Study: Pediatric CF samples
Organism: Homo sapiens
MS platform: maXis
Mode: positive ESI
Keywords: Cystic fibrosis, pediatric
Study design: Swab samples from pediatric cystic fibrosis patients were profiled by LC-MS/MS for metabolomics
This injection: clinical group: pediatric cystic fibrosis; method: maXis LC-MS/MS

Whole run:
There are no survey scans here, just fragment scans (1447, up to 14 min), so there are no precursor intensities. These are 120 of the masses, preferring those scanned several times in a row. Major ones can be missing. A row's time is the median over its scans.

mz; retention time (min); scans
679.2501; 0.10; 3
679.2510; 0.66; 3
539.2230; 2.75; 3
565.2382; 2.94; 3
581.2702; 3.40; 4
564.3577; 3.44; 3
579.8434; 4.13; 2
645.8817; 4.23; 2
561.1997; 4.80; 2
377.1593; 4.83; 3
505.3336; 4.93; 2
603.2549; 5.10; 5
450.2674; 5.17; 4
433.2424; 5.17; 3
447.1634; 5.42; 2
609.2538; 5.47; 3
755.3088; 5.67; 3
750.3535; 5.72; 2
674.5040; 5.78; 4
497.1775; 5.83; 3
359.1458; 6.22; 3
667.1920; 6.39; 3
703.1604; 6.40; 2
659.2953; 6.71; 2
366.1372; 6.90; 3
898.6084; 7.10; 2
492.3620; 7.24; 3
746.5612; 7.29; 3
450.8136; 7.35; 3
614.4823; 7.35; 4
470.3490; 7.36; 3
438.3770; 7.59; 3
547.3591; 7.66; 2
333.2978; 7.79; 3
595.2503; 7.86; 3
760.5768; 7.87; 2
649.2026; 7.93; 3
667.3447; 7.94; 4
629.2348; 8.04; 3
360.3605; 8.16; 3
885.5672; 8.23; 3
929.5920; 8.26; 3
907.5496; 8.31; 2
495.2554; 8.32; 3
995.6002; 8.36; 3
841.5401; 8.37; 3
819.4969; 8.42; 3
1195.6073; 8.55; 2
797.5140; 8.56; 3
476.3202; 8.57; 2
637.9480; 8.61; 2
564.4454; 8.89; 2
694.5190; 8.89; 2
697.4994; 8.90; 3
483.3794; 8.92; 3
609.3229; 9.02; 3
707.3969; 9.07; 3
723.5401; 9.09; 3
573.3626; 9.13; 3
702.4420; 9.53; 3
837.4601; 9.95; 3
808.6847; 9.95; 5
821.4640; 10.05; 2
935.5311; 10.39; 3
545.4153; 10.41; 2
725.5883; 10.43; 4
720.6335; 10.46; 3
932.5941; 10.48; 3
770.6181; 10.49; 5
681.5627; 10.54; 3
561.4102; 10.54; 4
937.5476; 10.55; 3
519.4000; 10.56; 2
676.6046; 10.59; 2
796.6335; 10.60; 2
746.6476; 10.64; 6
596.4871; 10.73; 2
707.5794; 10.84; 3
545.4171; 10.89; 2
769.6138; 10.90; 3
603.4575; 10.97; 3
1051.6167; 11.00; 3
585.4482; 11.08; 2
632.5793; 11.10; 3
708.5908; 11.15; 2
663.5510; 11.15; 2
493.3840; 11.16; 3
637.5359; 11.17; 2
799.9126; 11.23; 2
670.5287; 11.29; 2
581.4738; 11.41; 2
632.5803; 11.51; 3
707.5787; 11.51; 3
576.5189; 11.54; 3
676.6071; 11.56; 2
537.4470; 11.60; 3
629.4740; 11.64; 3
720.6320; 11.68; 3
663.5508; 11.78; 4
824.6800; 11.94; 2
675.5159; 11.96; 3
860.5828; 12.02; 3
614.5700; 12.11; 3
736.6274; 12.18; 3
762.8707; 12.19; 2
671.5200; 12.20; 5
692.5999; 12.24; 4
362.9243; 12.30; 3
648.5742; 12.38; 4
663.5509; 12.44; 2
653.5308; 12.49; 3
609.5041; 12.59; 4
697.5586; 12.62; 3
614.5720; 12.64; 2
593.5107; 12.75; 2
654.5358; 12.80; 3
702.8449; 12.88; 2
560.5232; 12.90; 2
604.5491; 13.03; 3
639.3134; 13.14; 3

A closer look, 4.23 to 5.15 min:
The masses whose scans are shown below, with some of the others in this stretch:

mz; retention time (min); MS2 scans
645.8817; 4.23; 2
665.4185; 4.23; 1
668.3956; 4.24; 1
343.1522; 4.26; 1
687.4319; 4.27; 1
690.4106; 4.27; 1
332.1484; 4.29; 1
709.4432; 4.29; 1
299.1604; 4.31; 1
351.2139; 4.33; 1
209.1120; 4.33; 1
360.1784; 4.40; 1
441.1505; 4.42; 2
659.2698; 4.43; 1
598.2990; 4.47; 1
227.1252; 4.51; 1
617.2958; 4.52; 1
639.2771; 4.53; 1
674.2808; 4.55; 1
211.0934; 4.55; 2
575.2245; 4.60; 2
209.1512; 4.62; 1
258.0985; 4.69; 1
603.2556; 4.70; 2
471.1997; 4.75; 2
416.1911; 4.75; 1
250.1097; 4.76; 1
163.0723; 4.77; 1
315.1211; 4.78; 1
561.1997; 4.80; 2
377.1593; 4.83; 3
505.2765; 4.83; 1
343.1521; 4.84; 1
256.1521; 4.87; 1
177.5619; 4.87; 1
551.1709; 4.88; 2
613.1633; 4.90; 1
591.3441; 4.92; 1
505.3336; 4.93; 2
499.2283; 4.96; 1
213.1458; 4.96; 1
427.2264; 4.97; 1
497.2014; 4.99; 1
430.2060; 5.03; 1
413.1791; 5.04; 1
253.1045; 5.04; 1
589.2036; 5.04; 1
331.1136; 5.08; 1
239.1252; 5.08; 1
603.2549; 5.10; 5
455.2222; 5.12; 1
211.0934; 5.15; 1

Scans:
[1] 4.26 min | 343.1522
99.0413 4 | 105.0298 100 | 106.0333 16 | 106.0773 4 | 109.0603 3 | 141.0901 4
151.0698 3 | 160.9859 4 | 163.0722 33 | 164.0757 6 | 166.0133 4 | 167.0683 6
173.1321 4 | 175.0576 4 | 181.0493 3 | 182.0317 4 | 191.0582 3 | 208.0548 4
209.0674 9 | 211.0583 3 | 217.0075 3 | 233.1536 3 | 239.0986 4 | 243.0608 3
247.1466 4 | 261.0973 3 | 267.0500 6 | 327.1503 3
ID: Composition C20H23O5+; not identified further. Much of the strong signal is not assigned to this ion.

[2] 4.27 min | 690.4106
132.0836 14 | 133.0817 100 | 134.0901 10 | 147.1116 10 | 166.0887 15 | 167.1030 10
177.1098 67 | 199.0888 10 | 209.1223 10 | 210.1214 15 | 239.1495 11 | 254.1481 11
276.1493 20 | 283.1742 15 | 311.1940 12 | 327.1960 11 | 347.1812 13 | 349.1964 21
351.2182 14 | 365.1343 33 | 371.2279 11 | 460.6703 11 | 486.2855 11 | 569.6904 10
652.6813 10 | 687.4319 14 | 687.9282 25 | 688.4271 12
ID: Low-mass fragments fit 147.1116 C6H15N2O2+.

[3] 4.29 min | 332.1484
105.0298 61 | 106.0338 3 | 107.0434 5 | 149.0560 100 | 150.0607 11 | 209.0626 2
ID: Composition C18H22NO5+; not identified further. This scan alone may not settle the call. Much of the strong signal is not assigned to this ion.

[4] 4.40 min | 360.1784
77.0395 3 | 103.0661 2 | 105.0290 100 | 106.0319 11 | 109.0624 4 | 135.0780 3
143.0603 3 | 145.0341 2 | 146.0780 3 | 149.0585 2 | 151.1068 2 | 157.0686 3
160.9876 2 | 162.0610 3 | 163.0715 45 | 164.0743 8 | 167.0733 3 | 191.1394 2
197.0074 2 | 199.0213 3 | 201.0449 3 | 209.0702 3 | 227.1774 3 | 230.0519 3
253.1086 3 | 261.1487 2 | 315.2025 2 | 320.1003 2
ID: Composition C20H26NO5+; not identified further. Much of the strong signal is not assigned to this ion.

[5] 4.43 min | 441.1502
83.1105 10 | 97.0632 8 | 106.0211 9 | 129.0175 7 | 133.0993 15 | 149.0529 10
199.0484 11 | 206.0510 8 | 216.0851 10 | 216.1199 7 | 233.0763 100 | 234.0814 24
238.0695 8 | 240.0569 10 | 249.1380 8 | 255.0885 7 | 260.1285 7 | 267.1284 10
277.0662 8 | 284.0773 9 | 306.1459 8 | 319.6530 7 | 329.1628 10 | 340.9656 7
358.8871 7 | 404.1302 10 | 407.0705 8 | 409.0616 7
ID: Ion formula probably C22H26NaO8+. This scan alone may not settle the call.

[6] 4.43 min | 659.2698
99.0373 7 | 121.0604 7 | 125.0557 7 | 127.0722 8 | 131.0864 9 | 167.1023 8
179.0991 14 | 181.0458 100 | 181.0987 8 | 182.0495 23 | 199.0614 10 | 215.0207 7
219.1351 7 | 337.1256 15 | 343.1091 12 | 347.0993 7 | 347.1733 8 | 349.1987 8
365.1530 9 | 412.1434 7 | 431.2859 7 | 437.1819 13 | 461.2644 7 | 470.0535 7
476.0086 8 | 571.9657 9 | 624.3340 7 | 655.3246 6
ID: Ion formula probably C34H43O13+. This scan alone may not settle the call. Much of the strong signal is not assigned to this ion.

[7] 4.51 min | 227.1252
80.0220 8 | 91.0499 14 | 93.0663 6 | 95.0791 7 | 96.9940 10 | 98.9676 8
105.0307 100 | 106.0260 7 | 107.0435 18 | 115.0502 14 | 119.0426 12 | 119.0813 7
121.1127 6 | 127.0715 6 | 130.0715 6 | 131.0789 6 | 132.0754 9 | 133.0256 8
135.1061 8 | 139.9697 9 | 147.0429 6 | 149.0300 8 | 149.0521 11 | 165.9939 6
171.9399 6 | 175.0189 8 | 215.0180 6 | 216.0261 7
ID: Ion formula probably C10H20NaO4+. Another ion of the same compound would help confirm this. (p = 0.58)

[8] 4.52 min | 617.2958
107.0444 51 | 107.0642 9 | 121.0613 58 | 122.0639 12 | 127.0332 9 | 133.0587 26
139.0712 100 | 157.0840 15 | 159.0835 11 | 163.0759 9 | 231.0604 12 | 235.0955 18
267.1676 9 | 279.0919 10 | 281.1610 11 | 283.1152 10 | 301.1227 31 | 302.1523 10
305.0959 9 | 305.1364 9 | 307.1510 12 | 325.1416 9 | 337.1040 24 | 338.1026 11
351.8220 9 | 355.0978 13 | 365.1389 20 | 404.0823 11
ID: Ion formula probably C33H45O11+. This scan alone may not settle the call. Much of the strong signal is not assigned to this ion.

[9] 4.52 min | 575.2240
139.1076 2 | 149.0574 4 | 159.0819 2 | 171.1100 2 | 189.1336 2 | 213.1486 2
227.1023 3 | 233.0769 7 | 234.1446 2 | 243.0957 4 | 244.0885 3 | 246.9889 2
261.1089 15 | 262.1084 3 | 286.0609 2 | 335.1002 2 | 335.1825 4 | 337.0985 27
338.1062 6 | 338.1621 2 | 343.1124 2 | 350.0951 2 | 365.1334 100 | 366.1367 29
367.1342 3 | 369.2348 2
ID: Likely formula C31H36O9 ([M+Na]+, ion C31H36NaO9+). (p = 0.76).
Peak formulas, by exact mass: 149.0574 C7H10NaO2+; 233.0769 C11H14NaO4+; 261.1089 C13H18NaO4+; 365.1334 C20H22NaO5+

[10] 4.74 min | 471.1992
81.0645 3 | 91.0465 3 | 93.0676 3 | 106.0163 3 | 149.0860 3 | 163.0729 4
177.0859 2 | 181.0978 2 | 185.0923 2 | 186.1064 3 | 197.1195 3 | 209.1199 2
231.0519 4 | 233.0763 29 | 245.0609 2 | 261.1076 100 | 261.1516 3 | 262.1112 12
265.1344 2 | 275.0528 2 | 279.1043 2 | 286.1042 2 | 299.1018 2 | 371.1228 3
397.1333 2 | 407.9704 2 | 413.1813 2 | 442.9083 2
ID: Ion formula probably C24H32NaO8+. This scan alone may not settle the call. (p = 0.78).
Peak formulas, by exact mass: 261.1076 C13H18NaO4+

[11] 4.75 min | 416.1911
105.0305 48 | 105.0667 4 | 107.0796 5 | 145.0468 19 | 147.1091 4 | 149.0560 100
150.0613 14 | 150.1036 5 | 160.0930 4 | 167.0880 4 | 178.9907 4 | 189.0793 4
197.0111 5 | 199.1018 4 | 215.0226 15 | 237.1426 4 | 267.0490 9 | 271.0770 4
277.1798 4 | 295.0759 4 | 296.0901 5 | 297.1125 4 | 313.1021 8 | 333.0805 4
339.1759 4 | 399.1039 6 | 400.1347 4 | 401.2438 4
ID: Ion formula probably C20H26N5O5+. (p = 0.58).
Peak formulas, by exact mass: 149.0560 C4H9N2O4+; 296.0901 C17H14NO4+

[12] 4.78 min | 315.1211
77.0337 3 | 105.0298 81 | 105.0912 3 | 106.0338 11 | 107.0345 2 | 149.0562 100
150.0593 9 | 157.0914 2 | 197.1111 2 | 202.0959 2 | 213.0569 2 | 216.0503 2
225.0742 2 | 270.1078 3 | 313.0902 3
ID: Composition C18H19O5+; not identified further. This scan alone may not settle the call. Much of the strong signal is not assigned to this ion.

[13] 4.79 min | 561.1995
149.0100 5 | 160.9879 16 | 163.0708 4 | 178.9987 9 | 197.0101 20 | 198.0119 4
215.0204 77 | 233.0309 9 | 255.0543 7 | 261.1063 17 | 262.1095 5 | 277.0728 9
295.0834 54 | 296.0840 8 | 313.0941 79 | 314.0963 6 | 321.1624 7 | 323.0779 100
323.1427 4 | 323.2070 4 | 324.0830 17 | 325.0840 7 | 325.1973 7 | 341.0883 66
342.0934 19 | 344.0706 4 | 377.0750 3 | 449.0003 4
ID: Likely formula C29H28F4N2O5 ([M+H]+, ion C29H29F4N2O5+). This scan alone may not settle the call. (p = 0.75).
Possible structures for C29H28F4N2O5 [M+H]+ (probability): COCCCOC(=O)Cc1ccc(C)cc1OCc1cc(-c2ccnc(CN)c2F)c2occ(C(F)(F)F)c2c1 0.21; something else 0.79
Peak formulas, by exact mass: 160.9879 C5H2FO5+; 233.0309 C12H4F3N2+; 261.1063 C19H14F+; 344.0706 C18H12F2NO4+

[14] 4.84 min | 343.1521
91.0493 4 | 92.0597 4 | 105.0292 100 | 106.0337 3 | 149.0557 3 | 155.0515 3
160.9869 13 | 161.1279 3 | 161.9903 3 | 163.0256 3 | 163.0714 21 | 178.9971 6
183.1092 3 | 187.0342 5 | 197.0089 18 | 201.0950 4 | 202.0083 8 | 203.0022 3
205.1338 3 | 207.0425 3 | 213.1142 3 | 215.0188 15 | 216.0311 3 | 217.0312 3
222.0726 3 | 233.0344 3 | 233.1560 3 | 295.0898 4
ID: Composition C20H23O5+; not identified further. Much of the strong signal is not assigned to this ion.

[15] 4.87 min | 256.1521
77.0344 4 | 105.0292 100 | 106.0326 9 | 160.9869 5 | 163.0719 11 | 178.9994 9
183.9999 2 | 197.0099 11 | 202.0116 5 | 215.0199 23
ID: Ion formula probably C13H22NO4+. This scan alone may not settle the call. Much of the strong signal is not assigned to this ion.

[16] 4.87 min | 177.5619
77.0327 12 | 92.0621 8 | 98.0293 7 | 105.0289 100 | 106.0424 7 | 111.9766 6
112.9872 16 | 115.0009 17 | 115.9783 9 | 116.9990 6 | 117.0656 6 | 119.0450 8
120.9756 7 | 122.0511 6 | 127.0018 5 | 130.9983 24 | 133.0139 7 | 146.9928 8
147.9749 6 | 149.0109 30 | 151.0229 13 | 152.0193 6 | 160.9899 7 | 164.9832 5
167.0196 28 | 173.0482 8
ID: No annotation.

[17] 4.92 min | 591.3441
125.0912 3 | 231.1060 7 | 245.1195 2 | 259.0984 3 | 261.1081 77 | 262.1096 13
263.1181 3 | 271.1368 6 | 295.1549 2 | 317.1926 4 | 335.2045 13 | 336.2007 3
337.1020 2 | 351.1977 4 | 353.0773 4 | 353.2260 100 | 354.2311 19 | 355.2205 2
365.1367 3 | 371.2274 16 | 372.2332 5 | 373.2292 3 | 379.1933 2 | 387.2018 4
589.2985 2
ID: Tentative formulas, best first: C32H51N2O6S+, score 0.18.

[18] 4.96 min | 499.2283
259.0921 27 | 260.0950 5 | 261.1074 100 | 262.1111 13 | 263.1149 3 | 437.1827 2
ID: Composition C26H36NaO8+; not identified further. Another ion of the same compound would help confirm this.

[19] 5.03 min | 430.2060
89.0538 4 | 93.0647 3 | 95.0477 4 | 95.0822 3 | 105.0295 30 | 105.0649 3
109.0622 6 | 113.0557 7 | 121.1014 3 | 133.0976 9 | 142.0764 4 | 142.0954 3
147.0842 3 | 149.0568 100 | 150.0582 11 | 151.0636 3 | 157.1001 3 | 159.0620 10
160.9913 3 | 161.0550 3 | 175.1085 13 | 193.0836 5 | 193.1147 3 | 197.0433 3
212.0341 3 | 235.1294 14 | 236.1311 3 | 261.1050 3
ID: Ion formula probably C20H32NO9+. This scan alone may not settle the call. Much of the strong signal is not assigned to this ion.

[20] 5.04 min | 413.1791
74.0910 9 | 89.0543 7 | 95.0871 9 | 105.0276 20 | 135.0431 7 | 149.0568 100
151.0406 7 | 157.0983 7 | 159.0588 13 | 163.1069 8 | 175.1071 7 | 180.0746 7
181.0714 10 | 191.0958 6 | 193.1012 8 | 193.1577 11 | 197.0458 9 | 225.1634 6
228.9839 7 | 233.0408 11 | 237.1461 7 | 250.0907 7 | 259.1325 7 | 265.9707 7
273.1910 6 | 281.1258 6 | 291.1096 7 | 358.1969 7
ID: Ion formula probably C20H29O9+. Another ion of the same compound would help confirm this. Much of the strong signal is not assigned to this ion.

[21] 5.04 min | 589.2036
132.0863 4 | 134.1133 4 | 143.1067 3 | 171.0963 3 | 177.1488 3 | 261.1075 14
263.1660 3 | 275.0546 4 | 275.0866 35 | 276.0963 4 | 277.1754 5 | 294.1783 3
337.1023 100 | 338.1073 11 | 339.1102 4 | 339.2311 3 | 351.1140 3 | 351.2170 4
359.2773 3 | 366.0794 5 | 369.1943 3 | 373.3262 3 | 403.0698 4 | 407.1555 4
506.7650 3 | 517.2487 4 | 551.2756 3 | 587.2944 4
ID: Unassigned.

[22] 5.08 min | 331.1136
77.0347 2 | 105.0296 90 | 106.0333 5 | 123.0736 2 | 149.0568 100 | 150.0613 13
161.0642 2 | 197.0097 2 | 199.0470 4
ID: Ion formula probably C16H20NaO6+. This scan alone may not settle the call. Much of the strong signal is not assigned to this ion.

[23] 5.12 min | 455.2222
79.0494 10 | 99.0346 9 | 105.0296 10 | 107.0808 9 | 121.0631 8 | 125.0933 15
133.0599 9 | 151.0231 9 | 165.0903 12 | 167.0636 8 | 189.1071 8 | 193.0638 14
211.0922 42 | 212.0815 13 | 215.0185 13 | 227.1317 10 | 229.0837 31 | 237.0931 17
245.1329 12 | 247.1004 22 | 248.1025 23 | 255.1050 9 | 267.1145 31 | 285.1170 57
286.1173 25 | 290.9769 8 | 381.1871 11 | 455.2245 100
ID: Ion formula probably C21H36NaO9+. Another ion of the same compound would help confirm this.

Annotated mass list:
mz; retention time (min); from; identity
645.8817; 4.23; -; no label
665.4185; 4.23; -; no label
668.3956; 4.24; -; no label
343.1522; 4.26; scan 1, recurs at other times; probably C20H23O5+ (the spectrum may be mixed) (perhaps background, or a peak's tail)
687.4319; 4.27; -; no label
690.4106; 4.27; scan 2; no label
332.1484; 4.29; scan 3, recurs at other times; probably C18H22NO5+ (the spectrum may be mixed) (perhaps background, or a peak's tail)
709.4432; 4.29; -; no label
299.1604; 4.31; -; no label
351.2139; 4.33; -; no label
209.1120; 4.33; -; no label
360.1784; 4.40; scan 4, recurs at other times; probably C20H26NO5+ (the spectrum may be mixed) (perhaps background, or a peak's tail)
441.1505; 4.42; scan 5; tentatively C22H26NaO8+
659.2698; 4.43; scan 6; tentatively C34H43O13+ (the spectrum may be mixed)
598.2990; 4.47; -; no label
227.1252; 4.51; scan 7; tentatively C10H20NaO4+
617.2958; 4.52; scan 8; tentatively C33H45O11+ (the spectrum may be mixed)
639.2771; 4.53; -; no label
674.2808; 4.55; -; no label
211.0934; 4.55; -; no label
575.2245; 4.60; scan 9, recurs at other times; probably C31H36O9 [M+Na]+ (perhaps background, or a peak's tail)
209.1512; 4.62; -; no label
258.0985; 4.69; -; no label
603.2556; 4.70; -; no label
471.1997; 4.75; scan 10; tentatively C24H32NaO8+
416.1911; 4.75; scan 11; tentatively C20H26N5O5+
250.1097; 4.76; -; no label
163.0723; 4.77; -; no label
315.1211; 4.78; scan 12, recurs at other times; probably C18H19O5+ (the spectrum may be mixed) (perhaps background, or a peak's tail)
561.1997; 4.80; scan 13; probably C29H28F4N2O5 [M+H]+
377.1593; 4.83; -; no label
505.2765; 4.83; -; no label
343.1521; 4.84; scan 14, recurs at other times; probably C20H23O5+ (the spectrum may be mixed) (perhaps background, or a peak's tail)
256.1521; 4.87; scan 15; tentatively C13H22NO4+ (the spectrum may be mixed)
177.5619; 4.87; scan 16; no label
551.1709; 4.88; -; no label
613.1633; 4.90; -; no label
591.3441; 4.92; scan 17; no label
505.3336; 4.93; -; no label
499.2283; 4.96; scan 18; probably C26H36NaO8+
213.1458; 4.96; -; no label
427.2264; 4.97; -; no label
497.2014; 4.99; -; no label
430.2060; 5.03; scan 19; tentatively C20H32NO9+ (the spectrum may be mixed)
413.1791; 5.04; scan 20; tentatively C20H29O9+ (the spectrum may be mixed)
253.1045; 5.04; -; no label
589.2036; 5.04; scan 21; no label
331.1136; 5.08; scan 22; tentatively C16H20NaO6+ (the spectrum may be mixed)
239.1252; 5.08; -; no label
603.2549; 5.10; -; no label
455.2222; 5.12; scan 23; tentatively C21H36NaO9+
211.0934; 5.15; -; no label